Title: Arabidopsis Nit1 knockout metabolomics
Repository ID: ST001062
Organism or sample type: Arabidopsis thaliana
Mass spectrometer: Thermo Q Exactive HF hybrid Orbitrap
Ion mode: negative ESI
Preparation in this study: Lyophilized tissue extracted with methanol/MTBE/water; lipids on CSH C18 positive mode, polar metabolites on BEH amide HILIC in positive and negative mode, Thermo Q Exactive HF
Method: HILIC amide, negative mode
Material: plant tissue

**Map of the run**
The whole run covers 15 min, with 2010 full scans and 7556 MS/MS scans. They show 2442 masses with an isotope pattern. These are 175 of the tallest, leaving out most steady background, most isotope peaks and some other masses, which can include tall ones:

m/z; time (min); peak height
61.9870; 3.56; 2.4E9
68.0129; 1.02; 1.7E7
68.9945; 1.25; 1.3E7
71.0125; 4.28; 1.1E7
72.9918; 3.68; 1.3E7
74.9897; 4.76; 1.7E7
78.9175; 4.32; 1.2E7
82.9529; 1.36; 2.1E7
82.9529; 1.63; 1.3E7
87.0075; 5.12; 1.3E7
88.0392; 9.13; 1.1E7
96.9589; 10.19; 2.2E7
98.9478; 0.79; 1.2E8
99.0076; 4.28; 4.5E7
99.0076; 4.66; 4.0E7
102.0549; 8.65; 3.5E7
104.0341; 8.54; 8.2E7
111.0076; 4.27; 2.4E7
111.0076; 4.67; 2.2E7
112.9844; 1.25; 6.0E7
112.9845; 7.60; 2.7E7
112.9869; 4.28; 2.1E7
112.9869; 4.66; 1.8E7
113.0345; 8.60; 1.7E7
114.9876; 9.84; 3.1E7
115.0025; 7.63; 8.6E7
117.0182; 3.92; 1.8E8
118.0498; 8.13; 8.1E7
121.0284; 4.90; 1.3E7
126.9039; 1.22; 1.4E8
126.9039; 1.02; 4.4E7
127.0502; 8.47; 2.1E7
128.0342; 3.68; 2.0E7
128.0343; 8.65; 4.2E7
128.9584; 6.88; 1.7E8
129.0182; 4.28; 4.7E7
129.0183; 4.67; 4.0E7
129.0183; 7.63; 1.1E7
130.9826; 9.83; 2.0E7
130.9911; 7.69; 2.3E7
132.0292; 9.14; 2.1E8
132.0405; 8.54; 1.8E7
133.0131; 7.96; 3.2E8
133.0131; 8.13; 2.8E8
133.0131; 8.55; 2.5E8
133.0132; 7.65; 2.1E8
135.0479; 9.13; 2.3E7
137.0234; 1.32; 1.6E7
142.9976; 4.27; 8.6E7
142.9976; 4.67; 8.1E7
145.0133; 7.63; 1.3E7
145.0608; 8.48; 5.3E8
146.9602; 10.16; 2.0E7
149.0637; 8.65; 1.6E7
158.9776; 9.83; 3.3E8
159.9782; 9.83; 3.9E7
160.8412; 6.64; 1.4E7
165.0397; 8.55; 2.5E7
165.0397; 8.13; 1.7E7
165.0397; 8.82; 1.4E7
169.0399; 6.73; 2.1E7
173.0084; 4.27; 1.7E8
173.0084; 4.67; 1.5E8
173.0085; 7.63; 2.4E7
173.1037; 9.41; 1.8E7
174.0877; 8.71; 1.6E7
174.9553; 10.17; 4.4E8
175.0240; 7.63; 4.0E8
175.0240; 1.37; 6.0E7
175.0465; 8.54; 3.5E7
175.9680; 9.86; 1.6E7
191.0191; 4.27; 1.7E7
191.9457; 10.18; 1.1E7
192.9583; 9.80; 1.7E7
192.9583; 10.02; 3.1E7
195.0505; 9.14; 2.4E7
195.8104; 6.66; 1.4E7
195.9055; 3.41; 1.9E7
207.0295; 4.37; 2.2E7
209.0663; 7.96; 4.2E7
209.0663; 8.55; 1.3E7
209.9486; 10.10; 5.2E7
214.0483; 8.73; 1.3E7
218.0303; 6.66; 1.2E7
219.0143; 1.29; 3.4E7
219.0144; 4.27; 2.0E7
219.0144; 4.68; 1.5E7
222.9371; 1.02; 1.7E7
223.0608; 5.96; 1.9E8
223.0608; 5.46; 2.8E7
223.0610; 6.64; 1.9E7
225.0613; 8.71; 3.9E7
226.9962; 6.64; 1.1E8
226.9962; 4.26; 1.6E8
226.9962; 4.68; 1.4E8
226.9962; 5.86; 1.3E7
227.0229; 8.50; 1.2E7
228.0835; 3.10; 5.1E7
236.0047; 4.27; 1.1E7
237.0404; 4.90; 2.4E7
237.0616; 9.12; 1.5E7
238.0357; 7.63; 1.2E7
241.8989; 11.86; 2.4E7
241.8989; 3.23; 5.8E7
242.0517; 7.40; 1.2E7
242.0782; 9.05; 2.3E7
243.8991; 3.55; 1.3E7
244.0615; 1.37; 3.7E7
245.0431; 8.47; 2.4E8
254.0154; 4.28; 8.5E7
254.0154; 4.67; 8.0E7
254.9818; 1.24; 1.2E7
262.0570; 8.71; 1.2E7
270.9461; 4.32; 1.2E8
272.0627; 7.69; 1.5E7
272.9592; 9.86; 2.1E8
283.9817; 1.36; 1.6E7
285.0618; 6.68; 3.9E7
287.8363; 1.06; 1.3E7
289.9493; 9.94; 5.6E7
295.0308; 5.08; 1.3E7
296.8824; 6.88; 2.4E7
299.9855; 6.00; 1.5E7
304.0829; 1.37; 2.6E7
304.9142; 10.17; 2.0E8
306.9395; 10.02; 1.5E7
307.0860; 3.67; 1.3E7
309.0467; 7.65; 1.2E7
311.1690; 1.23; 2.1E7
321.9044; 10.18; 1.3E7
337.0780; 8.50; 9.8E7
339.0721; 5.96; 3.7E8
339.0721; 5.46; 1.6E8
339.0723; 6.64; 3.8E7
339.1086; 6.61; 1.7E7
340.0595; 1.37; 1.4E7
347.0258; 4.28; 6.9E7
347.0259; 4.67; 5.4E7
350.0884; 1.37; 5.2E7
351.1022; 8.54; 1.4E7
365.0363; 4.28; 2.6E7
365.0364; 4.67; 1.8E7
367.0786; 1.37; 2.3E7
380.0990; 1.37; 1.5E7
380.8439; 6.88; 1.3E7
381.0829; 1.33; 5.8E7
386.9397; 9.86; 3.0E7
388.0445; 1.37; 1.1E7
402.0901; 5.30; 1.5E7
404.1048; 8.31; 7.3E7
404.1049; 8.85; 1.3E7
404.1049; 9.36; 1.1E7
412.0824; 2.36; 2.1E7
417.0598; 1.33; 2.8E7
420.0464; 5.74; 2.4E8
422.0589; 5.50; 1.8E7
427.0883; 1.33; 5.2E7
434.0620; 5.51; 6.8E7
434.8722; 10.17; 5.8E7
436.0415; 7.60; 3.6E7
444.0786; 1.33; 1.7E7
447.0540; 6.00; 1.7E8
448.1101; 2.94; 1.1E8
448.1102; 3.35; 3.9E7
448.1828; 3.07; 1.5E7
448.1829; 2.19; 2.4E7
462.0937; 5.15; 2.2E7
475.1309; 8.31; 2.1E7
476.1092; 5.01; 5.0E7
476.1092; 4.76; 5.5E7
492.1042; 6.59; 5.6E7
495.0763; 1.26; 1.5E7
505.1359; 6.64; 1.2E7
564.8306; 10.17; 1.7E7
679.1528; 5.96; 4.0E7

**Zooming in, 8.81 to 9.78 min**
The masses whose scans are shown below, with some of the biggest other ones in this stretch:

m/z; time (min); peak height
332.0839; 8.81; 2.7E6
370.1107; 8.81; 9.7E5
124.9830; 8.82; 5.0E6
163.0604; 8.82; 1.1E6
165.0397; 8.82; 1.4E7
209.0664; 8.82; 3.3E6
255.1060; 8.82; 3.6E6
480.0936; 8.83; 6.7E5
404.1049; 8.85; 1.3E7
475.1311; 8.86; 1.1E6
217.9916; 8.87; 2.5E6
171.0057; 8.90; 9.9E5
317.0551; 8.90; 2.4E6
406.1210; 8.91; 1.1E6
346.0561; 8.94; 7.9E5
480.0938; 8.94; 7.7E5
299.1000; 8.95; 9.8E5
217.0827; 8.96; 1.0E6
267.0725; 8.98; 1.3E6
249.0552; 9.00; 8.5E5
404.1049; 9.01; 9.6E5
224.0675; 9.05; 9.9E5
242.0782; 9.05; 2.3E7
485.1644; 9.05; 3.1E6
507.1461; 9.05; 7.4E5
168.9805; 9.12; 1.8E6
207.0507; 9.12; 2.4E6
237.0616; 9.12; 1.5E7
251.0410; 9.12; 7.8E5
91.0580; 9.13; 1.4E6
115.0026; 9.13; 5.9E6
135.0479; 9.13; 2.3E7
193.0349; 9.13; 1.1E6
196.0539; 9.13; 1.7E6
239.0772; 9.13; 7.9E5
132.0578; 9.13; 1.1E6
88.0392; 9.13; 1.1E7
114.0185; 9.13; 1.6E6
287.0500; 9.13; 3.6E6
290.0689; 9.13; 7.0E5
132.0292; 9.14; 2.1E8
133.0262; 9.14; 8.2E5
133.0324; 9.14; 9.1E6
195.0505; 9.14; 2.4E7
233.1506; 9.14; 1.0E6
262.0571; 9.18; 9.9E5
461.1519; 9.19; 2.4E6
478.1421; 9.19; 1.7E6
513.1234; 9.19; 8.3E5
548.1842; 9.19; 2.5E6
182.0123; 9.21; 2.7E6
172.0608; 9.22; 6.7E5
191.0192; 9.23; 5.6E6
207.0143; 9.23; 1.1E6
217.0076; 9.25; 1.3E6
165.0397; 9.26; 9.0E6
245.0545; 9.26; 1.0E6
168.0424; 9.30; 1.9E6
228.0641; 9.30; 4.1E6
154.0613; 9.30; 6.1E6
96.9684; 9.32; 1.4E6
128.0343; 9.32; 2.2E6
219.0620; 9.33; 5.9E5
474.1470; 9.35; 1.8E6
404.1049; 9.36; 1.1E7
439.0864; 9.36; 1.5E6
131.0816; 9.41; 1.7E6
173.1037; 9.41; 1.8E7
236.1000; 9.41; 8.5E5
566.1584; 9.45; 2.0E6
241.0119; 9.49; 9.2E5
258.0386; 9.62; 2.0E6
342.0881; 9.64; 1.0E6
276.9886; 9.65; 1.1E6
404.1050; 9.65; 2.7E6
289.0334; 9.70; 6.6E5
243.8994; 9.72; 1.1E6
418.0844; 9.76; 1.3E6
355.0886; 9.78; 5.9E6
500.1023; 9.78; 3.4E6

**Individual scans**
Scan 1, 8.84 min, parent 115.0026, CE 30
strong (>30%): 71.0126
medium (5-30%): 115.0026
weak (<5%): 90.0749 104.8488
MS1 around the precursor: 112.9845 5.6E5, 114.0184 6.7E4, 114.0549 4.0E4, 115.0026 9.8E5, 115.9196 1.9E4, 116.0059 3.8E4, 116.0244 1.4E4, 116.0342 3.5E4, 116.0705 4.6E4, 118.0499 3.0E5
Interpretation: C4H3O4-; most likely C4H4O4 as [M-H]-. No structure assigned.
Annotated peaks: 71.0126 C3H3O2- loss of CO2; 115.0026 precursor
Candidates for C4H4O4 [M-H]-, with the chance of each: Fumaric acid, O=C(O)C=CC(=O)O, p=0.35; 3-hydroxy-4-oxobut-2-enoic acid, O=CC(O)=CC(=O)O, p=0.04; something else, p=0.61

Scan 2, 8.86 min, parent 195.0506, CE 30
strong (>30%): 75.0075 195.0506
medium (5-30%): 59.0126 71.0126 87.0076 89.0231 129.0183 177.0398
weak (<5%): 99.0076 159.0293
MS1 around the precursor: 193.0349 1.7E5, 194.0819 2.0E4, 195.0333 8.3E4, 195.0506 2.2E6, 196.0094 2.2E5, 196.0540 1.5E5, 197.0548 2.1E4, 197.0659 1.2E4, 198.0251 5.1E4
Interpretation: Formula C6H12O7, ion [M-H]-. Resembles Gluconic acid (O=C(O)C(O)C(O)C(O)C(O)CO) but not peak for peak; possibly an isomer.
Annotated peaks: 59.0126 C2H3O2-; 71.0126 C3H3O2-; 75.0075 C2H3O3-; 87.0076 C3H3O3-; 89.0231 C3H5O3-; 99.0076 C4H3O3-; 129.0183 C5H5O4-; 159.0293 C6H7O5- loss of 2 H2O; 177.0398 C6H9O6- loss of H2O; 195.0506 precursor

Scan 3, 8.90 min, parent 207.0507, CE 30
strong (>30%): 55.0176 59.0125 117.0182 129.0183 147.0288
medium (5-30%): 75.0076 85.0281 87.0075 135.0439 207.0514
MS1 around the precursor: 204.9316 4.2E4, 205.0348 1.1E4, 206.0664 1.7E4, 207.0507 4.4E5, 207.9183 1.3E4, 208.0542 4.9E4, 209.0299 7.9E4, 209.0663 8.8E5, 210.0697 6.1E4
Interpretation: The ion is C7H11O7-.
Annotated peaks: 55.0176 C3H3O-; 59.0125 C2H3O2-; 75.0076 C2H3O3-; 85.0281 C4H5O2-; 87.0075 C3H3O3-; 117.0182 C4H5O4- loss of C3H6O3; 129.0183 C5H5O4- loss of C2H6O3; 147.0288 C5H7O5- loss of C2H4O2; 207.0514 precursor

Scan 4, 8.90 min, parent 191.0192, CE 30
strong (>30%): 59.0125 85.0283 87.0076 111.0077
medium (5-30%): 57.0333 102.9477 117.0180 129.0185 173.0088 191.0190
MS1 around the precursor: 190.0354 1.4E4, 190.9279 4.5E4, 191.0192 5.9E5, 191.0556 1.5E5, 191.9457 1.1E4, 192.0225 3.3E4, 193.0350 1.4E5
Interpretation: C6H7O7-; most likely C6H8O7 as [M-H]-. No structure assigned.
Annotated peaks: 57.0333 C3H5O-; 59.0125 C2H3O2-; 85.0283 C4H5O2-; 87.0076 C3H3O3-; 111.0077 C5H3O3- loss of CH4O4; 117.0180 C4H5O4- loss of C2H2O3; 129.0185 C5H5O4- loss of CH2O3; 173.0088 C6H5O6- loss of H2O; 191.0190 precursor
Candidates for C6H8O7 [M-H]-, with the chance of each: Citric acid, O=C(O)CC(O)(CC(=O)O)C(=O)O, p=0.44; Isocitric acid, O=C(O)CC(C(=O)O)C(O)C(=O)O, p=0.08; 2,3,4,5-tetrahydroxy-6-oxohex-2-enoic acid, O=CC(O)C(O)C(O)=C(O)C(=O)O, p=0.07; something else, p=0.41

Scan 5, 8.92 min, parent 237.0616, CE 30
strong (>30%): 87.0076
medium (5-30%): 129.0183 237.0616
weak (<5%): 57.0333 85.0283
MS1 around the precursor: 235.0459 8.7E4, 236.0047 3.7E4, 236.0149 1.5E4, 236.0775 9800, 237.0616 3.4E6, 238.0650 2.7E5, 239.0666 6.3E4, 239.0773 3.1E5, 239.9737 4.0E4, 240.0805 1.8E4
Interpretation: The ion is C8H13O8-. Possibly formed in the source.
Annotated peaks: 87.0076 C3H3O3-; 129.0183 C5H5O4-; 237.0616 precursor

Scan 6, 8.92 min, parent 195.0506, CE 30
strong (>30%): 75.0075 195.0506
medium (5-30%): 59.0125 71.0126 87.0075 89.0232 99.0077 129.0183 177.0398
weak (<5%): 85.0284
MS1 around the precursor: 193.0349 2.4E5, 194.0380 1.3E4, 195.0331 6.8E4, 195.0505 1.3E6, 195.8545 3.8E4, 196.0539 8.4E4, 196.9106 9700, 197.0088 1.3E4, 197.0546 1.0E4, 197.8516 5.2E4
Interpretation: Tentative: Gluconic acid (C6H12O7, [M-H]-), C(O)(C(=O)O)C(O)C(O)C(O)CO, or a close isomer.
Annotated peaks: 59.0125 C2H3O2-; 71.0126 C3H3O2-; 75.0075 C2H3O3-; 85.0284 C4H5O2-; 87.0075 C3H3O3-; 89.0232 C3H5O3-; 99.0077 C4H3O3-; 129.0183 C5H5O4-; 177.0398 C6H9O6- loss of H2O; 195.0506 precursor

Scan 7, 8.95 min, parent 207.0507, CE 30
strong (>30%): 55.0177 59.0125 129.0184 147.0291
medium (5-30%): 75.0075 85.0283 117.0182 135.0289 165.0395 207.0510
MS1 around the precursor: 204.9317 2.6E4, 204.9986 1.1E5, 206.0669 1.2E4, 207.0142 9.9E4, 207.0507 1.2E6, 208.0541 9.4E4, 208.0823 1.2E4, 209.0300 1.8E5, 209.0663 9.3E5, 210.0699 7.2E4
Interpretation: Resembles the [M+HCOO]- spectrum of Ribono-1,4-lactone (O=C1OC(CO)C(O)C1O, m/z 193.0354); the precursor differs by +CH2. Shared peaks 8, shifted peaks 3. That gives C6H10O5 ([M+HCOO]-). The formula is firmer than the structure.
Annotated peaks: 59.0125 C2H3O2-; 75.0075 C2H3O3-; 85.0283 C4H5O2-; 129.0184 C5H5O4- loss of C2H6O3; 147.0291 C5H7O5- loss of C2H4O2; 207.0510 precursor

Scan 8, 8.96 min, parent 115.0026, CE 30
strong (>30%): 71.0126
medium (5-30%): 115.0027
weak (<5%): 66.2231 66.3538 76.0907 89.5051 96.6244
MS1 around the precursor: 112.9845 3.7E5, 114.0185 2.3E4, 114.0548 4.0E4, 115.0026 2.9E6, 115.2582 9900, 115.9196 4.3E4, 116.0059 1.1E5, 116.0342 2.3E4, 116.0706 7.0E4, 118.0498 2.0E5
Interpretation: C4H3O4-; most likely C4H4O4 as [M-H]-. No structure assigned. A better scan would help confirm this.
Annotated peaks: 71.0126 C3H3O2- loss of CO2; 115.0027 precursor
Candidates for C4H4O4 [M-H]-, with the chance of each: Fumaric acid, O=C(O)C=CC(=O)O, p=0.33; 3-hydroxy-4-oxobut-2-enoic acid, O=CC(O)=CC(=O)O, p=0.03; something else, p=0.64

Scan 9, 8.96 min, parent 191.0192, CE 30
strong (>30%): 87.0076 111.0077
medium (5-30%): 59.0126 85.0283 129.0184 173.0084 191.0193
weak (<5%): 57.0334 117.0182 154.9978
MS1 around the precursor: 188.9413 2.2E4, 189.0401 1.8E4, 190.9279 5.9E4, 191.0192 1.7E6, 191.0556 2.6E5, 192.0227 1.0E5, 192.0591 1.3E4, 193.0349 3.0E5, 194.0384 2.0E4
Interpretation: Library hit: Citric acid; C6H8O7; [M-H]-; O=C(O)CC(O)(CC(=O)O)C(=O)O.
Annotated peaks: 57.0334 C3H5O-; 85.0283 C4H5O2-; 87.0076 C3H3O3-; 111.0077 C5H3O3- loss of CH4O4; 129.0184 C5H5O4- loss of CH2O3; 173.0084 C6H5O6- loss of H2O; 191.0193 precursor

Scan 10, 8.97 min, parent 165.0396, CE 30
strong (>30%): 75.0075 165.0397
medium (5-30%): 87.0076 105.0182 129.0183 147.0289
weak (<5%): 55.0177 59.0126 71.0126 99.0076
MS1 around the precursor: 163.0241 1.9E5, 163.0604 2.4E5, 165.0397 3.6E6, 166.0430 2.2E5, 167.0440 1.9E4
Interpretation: The ion is C5H9O6-.
Annotated peaks: 75.0075 C2H3O3- loss of C3H6O3; 87.0076 C3H3O3- loss of C2H6O3; 105.0182 C3H5O4- loss of C2H4O2; 129.0183 C5H5O4- loss of 2 H2O; 147.0289 C5H7O5- loss of H2O; 165.0397 precursor

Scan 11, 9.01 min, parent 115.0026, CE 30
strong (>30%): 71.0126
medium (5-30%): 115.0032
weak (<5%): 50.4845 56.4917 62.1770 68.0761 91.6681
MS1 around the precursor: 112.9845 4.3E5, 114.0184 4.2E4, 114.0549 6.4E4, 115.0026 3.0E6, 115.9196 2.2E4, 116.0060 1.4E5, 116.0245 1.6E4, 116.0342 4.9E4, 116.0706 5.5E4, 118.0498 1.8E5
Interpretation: C4H3O4-; most likely C4H4O4 as [M-H]-. No structure assigned. A better scan would help confirm this.
Annotated peaks: 71.0126 C3H3O2- loss of CO2; 115.0032 precursor
Candidates for C4H4O4 [M-H]-, with the chance of each: Fumaric acid, O=C(O)C=CC(=O)O, p=0.33; 3-hydroxy-4-oxobut-2-enoic acid, O=CC(O)=CC(=O)O, p=0.03; something else, p=0.64

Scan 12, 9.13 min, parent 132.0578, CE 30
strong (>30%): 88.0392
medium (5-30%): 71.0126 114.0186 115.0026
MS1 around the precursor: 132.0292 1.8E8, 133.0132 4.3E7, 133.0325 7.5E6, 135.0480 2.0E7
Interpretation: Tentative composition C7H6N3-. Some main peaks are unassigned, so the spectrum may be mixed. The spectrum may be mixed.

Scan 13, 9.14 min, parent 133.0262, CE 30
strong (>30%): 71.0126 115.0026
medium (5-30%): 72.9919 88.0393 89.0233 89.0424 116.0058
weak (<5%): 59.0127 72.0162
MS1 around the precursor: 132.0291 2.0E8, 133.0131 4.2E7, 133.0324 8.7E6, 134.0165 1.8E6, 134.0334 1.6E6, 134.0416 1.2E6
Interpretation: No formula scored well. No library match. The spectrum may be mixed.

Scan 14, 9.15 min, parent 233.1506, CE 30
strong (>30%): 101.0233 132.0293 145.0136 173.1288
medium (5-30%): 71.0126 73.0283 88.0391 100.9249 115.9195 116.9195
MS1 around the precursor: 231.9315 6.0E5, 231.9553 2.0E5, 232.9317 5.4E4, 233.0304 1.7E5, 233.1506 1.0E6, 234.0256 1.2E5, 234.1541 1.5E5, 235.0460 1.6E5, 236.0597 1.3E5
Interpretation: Losses from the precursor: C2H4O2 to 173.1288. No formula scored well. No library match.

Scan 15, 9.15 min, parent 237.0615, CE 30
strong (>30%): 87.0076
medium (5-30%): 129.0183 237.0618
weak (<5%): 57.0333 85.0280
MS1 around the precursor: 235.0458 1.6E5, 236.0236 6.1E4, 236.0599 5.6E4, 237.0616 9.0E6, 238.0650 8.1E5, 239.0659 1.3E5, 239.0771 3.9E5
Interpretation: Tentatively O=C(O)C(=O)CC(O)C(O)C(O)C(O)CO (C8H14O8, [M-H]-).
Annotated peaks: 87.0076 C3H3O3-; 129.0183 C5H5O4-; 237.0618 precursor
Candidates for C8H14O8 [M-H]-, with the chance of each: O=C(O)C(=O)CC(O)C(O)C(O)C(O)CO, p=0.52; 3-Deoxy-manno-oct-2-ulosonic acid, O=C(O)C1(O)CC(O)C(O)C(C(O)CO)O1, p=0.26; something else, p=0.22

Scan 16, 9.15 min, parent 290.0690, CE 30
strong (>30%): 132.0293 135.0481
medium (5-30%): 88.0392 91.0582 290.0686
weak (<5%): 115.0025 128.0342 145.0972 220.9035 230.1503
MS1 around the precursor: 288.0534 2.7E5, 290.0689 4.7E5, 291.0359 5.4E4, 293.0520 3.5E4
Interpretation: Candidate ion formulas, none certain: C11H16NO6S- 0.29. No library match.

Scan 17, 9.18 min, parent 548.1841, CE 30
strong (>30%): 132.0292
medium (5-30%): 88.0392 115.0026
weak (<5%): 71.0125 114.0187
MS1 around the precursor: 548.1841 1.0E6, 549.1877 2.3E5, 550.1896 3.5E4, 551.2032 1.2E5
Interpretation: No formula scored well. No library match.

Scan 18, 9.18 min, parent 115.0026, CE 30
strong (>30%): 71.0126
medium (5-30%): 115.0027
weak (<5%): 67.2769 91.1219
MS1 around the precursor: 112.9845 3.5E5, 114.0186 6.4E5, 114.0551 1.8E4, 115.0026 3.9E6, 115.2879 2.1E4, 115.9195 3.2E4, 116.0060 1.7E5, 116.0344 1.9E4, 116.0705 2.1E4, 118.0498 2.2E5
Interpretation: C4H3O4-; most likely C4H4O4 as [M-H]-. No structure assigned. A better scan would help confirm this.
Annotated peaks: 71.0126 C3H3O2- loss of CO2; 115.0027 precursor
Candidates for C4H4O4 [M-H]-, with the chance of each: Fumaric acid, O=C(O)C=CC(=O)O, p=0.31; 3-hydroxy-4-oxobut-2-enoic acid, O=CC(O)=CC(=O)O, p=0.03; 2-methyl-3-oxooxirane-2-carboxylic acid, CC1(C(=O)O)OC1=O, p=0.03; something else, p=0.63

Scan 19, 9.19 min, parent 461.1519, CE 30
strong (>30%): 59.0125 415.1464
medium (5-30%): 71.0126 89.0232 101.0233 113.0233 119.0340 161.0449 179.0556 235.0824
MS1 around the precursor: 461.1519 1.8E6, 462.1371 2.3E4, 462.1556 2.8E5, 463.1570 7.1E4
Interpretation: The ion is C16H29O15-.
Annotated peaks: 59.0125 C2H3O2-; 71.0126 C3H3O2-; 89.0232 C3H5O3-; 101.0233 C4H5O3-; 113.0233 C5H5O3-; 119.0340 C4H7O4-; 161.0449 C6H9O5-; 179.0556 C6H11O6-; 235.0824 C9H15O7-

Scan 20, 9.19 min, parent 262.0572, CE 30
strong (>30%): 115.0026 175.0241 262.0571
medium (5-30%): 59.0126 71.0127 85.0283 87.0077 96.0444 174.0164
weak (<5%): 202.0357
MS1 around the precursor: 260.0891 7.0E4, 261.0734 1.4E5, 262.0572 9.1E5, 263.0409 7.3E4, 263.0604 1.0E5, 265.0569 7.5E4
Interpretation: C9H12NO8-; most likely C9H13NO8 as [M-H]-. No structure assigned.
Annotated peaks: 59.0126 C2H3O2-; 71.0127 C3H3O2-; 85.0283 C4H5O2-; 87.0077 C3H3O3-; 96.0444 C5H6NO-; 115.0026 C4H3O4-; 175.0241 C6H7O6- loss of C3H5NO2; 202.0357 C7H8NO6- loss of C2H4O2; 262.0571 precursor
Candidates for C9H13NO8 [M-H]-, with the chance of each: CC(NOC1=C(O)C(=O)OC1C(O)CO)C(=O)O (in silico), p=0.06; NC(COC1=C(O)C(=O)OC1C(O)CO)C(=O)O (in silico), p=0.05; something else, p=0.89

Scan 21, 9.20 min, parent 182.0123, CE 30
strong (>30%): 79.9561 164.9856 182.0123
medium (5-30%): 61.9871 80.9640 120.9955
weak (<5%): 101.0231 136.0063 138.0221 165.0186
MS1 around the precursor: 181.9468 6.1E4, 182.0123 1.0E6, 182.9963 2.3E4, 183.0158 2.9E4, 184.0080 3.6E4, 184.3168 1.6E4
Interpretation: Reads as inorganic or metal-containing ion.

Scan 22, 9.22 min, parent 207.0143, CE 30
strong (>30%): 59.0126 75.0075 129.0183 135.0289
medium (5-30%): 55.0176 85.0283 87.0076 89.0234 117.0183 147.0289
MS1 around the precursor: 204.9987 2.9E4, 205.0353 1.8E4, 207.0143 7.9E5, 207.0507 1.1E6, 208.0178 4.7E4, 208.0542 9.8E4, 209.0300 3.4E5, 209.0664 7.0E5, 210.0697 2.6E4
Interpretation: C6H7O8-; most likely C6H8O8 as [M-H]-. No structure assigned. The spectrum may be mixed.
Annotated peaks: 55.0176 C3H3O-; 59.0126 C2H3O2-; 75.0075 C2H3O3-; 85.0283 C4H5O2-; 87.0076 C3H3O3-; 89.0234 C3H5O3-; 117.0183 C4H5O4- loss of C2H2O4; 129.0183 C5H5O4- loss of CH2O4; 135.0289 C4H7O5- loss of C2O3
Candidates for C6H8O8 [M-H]-, with the chance of each: 3,4-dihydroxy-2-oxalooxybutanoic acid, O=C(O)C(=O)OC(C(=O)O)C(O)CO, p=0.29; something else, p=0.71

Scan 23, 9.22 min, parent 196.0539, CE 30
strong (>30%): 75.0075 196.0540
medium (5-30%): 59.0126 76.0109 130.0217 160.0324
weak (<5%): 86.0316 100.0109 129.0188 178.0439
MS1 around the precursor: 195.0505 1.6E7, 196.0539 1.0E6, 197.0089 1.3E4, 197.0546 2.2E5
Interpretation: The ion is C6H11O7-. What was isolated is the M+1 isotope of that ion.

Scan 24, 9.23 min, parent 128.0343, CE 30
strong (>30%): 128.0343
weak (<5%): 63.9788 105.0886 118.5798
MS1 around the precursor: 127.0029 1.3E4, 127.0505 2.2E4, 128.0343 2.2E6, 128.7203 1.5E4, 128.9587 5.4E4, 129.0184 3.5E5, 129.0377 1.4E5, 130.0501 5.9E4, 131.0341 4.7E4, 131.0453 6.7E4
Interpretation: Tentative composition C5H6NO3-. A better scan would help confirm this.

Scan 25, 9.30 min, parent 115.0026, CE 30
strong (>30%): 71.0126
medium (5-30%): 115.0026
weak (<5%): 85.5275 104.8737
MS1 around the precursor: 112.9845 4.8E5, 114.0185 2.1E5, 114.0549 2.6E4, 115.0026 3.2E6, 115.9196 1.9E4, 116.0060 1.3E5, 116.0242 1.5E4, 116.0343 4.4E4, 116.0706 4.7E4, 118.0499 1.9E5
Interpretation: C4H3O4-; most likely C4H4O4 as [M-H]-. No structure assigned. A better scan would help confirm this.
Annotated peaks: 71.0126 C3H3O2- loss of CO2; 115.0026 precursor
Candidates for C4H4O4 [M-H]-, with the chance of each: Fumaric acid, O=C(O)C=CC(=O)O, p=0.31; 2-oxooxetane-3-carboxylic acid, O=C(O)C1COC1=O, p=0.05; 3-hydroxy-4-oxobut-2-enoic acid, O=CC(O)=CC(=O)O, p=0.03; something else, p=0.61

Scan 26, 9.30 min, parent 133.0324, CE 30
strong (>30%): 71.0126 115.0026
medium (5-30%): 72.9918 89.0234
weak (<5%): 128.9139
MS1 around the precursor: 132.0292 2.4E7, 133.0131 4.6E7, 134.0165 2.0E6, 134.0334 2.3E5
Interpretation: No formula scored well. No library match. The spectrum may be mixed.

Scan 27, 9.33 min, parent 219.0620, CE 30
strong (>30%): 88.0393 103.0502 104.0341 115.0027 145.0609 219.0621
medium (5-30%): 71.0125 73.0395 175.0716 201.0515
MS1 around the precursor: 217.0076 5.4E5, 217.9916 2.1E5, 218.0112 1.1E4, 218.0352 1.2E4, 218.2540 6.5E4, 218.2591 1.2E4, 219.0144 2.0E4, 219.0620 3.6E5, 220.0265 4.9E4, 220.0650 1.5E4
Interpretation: Tentatively H-ser-asp-oh, NC(CO)C(=O)NC(CC(=O)O)C(=O)O or a related isomer (C7H12N2O6, [M-H]-).
Annotated peaks: 71.0125 C3H3O2-; 73.0395 C2H5N2O-; 88.0393 C3H6NO2-; 103.0502 C3H7N2O2-; 104.0341 C3H6NO3-; 115.0027 C4H3O4-; 145.0609 C5H9N2O3- loss of C2H2O3; 175.0716 C6H11N2O4- loss of CO2; 201.0515 C7H9N2O5- loss of H2O; 219.0621 precursor

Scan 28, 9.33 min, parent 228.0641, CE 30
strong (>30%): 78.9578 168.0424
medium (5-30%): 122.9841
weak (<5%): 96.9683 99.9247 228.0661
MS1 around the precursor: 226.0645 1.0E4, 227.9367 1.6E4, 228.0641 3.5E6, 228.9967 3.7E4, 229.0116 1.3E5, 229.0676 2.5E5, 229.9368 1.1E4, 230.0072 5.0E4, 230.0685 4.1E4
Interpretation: [M+HCOO]- of C5H14NO4P, probably Phosphocholine, C[N+](C)(C)CCOP(=O)([O-])O.
Annotated peaks: 78.9578 O3P- metaphosphate; 122.9841 C2H4O4P-; 168.0424 C4H11NO4P- from *[N+](C)(C)CCOP(=O)([O-])O
Candidates, with the chance of each: Phosphocholine, C[N+](C)(C)CCOP(=O)([O-])O as [M+HCOO]-, p=0.88; Demanyl phosphate, CN(C)CCOP(=O)(O)O as [M+CH3COO]-, p=0.03; something else, p=0.09

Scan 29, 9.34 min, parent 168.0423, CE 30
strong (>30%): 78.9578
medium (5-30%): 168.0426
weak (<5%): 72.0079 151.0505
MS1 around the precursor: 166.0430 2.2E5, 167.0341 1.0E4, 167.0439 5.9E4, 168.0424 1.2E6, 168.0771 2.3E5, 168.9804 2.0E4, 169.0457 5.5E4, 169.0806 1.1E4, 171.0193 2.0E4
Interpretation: C4H11NO4P-; most likely C4H12NO4P as [M-H]-. No structure assigned.
Annotated peaks: 78.9578 O3P- loss of C4H11NO; 168.0426 precursor
Candidates for C4H12NO4P [M-H]-, with the chance of each: Demanyl phosphate, CN(C)CCOP(=O)(O)O, p=0.14; something else, p=0.86

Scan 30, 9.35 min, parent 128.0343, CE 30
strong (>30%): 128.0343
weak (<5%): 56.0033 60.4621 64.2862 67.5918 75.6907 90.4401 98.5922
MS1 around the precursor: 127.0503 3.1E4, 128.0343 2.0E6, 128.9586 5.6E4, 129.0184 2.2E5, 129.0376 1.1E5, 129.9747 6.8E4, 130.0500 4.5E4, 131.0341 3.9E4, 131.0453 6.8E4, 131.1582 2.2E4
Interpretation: Tentative composition C5H6NO3-. A better scan would help confirm this.

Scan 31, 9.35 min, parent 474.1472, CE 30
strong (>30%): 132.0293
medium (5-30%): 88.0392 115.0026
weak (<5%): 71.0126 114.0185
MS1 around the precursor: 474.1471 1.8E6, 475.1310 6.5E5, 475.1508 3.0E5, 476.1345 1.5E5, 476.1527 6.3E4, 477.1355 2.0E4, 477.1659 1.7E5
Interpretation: No formula scored well. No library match.

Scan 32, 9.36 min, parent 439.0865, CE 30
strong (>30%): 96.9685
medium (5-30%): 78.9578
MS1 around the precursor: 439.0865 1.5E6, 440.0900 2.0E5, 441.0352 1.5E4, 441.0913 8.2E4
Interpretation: Tentative composition C12H24O15P-.
Annotated peaks: 78.9578 O3P-; 96.9685 H2O4P-

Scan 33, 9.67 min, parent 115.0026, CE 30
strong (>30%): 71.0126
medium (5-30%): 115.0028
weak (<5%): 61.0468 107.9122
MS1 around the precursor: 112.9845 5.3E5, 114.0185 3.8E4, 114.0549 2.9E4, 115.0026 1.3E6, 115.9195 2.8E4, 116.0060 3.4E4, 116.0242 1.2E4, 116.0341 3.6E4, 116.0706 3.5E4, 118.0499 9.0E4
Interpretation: Tentative composition C4H3O4-. Possibly formed in the source.
Annotated peaks: 71.0126 C3H3O2- loss of CO2; 115.0028 precursor

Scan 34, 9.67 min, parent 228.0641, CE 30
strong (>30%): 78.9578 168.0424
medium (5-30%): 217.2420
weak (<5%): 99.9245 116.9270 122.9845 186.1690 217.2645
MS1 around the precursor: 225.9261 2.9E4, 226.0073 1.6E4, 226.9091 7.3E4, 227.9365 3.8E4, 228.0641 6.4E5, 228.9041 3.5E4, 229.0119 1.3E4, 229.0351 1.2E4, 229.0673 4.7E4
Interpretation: [M+HCOO]- of C5H14NO4P, probably Phosphocholine, C[N+](C)(C)CCOP(=O)([O-])O.
Annotated peaks: 78.9578 O3P- metaphosphate; 168.0424 C4H11NO4P- from *[N+](C)(C)CCOP(=O)([O-])O
Candidates, with the chance of each: Phosphocholine, C[N+](C)(C)CCOP(=O)([O-])O as [M+HCOO]-, p=0.88; Demanyl phosphate, CN(C)CCOP(=O)(O)O as [M+CH3COO]-, p=0.03; something else, p=0.09

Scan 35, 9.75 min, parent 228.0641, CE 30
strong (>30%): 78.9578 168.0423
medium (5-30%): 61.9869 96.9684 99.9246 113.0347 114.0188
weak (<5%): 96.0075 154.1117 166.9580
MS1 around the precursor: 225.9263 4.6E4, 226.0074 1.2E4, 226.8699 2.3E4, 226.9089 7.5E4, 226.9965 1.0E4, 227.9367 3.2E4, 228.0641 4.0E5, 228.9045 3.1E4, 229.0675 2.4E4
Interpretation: [M+HCOO]- of C5H14NO4P, probably Phosphocholine, C[N+](C)(C)CCOP(=O)([O-])O.
Annotated peaks: 78.9578 O3P- metaphosphate; 96.0075 C4H2NO2-; 96.9684 H2O4P- dihydrogen phosphate; 113.0347 C2H10O3P-; 114.0188 C4H4NO3-; 168.0423 C4H11NO4P- from *[N+](C)(C)CCOP(=O)([O-])O
Candidates, with the chance of each: Phosphocholine, C[N+](C)(C)CCOP(=O)([O-])O as [M+HCOO]-, p=0.86; Demanyl phosphate, CN(C)CCOP(=O)(O)O as [M+CH3COO]-, p=0.03; something else, p=0.11

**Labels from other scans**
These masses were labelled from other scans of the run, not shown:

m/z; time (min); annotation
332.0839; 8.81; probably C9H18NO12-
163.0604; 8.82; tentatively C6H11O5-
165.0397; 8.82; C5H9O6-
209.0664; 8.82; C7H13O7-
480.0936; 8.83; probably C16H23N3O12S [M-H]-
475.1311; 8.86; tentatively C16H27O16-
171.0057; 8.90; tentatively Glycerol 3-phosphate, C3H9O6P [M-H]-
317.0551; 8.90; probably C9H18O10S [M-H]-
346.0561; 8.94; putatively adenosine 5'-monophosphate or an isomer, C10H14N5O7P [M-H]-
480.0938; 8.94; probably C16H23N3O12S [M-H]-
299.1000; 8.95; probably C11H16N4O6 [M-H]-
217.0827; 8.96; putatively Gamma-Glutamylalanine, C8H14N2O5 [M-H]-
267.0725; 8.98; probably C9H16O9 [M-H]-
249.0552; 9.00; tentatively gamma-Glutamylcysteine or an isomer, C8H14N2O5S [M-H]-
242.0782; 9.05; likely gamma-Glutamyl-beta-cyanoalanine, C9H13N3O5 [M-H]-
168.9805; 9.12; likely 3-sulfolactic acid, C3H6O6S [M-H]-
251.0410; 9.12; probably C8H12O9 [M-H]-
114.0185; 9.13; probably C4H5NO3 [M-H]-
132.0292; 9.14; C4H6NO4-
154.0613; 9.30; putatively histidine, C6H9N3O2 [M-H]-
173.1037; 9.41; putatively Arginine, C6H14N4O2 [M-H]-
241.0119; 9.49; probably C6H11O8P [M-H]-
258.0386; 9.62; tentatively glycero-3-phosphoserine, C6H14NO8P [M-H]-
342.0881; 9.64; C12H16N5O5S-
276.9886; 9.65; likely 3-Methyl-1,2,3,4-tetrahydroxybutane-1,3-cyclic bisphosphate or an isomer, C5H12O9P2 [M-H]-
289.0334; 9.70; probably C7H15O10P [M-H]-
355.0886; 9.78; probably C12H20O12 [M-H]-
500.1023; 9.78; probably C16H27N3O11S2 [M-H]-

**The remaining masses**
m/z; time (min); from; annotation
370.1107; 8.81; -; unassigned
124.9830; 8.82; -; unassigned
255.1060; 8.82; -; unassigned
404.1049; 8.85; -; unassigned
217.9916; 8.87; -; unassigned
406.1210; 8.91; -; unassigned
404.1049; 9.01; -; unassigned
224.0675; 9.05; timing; probably [M-H-H2O]- of the molecule that gives 242.0782 (likely gamma-Glutamyl-beta-cyanoalanine)
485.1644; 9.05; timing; probably [2M-H]- of the molecule that gives 242.0782 (likely gamma-Glutamyl-beta-cyanoalanine)
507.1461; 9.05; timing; probably [2M+Na-2H]- of the molecule that gives 242.0782 (likely gamma-Glutamyl-beta-cyanoalanine)
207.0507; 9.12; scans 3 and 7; probably C6H10O5 [M+HCOO]-
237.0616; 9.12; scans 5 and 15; tentatively O=C(O)C(=O)CC(O)C(O)C(O)C(O)CO, C8H14O8 [M-H]-
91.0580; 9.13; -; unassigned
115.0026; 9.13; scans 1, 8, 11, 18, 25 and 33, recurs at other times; probably C4H4O4 [M-H]- (perhaps background, or a peak's tail)
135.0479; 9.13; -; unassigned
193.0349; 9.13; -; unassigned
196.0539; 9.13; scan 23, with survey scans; probably an isotope peak of 195.0505
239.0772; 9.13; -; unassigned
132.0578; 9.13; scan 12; tentatively C7H6N3- (the spectrum may be mixed)
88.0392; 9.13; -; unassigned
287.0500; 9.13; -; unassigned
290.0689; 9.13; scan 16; unassigned
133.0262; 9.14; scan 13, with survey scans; probably an isotope peak of 132.0292
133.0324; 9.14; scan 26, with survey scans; probably an isotope peak of 132.0292
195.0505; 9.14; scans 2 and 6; tentatively Gluconic acid or an isomer, C6H12O7 [M-H]-
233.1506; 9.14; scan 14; unassigned
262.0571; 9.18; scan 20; probably C9H13NO8 [M-H]-
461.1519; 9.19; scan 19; C16H29O15-
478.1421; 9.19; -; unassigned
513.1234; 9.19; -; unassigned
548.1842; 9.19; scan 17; unassigned
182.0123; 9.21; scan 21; probably an inorganic or metal-containing ion
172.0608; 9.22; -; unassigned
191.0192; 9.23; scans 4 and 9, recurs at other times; putatively Citric acid, C6H8O7 [M-H]- (perhaps background, or a peak's tail)
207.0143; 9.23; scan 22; probably C6H8O8 [M-H]- (the spectrum may be mixed)
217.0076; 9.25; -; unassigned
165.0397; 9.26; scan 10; C5H9O6-
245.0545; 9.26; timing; probably [M+NO3]- of the molecule that gives 228.0641 (likely Phosphocholine)
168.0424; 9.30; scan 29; probably C4H12NO4P [M-H]-
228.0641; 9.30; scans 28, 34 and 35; likely Phosphocholine, C5H14NO4P [M+HCOO]-
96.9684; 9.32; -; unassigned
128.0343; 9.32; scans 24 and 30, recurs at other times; tentatively C5H6NO3- (perhaps background, or a peak's tail)
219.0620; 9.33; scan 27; tentatively H-ser-asp-oh or an isomer, C7H12N2O6 [M-H]-
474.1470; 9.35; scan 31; unassigned
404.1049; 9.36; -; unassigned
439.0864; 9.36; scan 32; tentatively C12H24O15P-
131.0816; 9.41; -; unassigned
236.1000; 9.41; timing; probably [M+NO3]- of the molecule that gives 173.1037 (putatively Arginine)
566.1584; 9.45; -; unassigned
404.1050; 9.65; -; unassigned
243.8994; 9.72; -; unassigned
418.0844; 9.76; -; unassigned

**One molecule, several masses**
- At 9.05 min, 4 masses probably come from one molecule, likely gamma-Glutamyl-beta-cyanoalanine (C9H13N3O5): 242.0782 [M-H]-, 224.0675 [M-H-H2O]-, 485.1644 [2M-H]- and 507.1461 [2M+Na-2H]-.
- At 9.30 min, 2 masses probably come from one molecule, likely Phosphocholine (C5H14NO4P): 228.0641 [M+HCOO]- and 245.0545 [M+NO3]-.
- At 9.41 min, 2 masses probably come from one molecule, putatively Arginine (C6H14N4O2): 173.1037 [M-H]- and 236.1000 [M+NO3]-.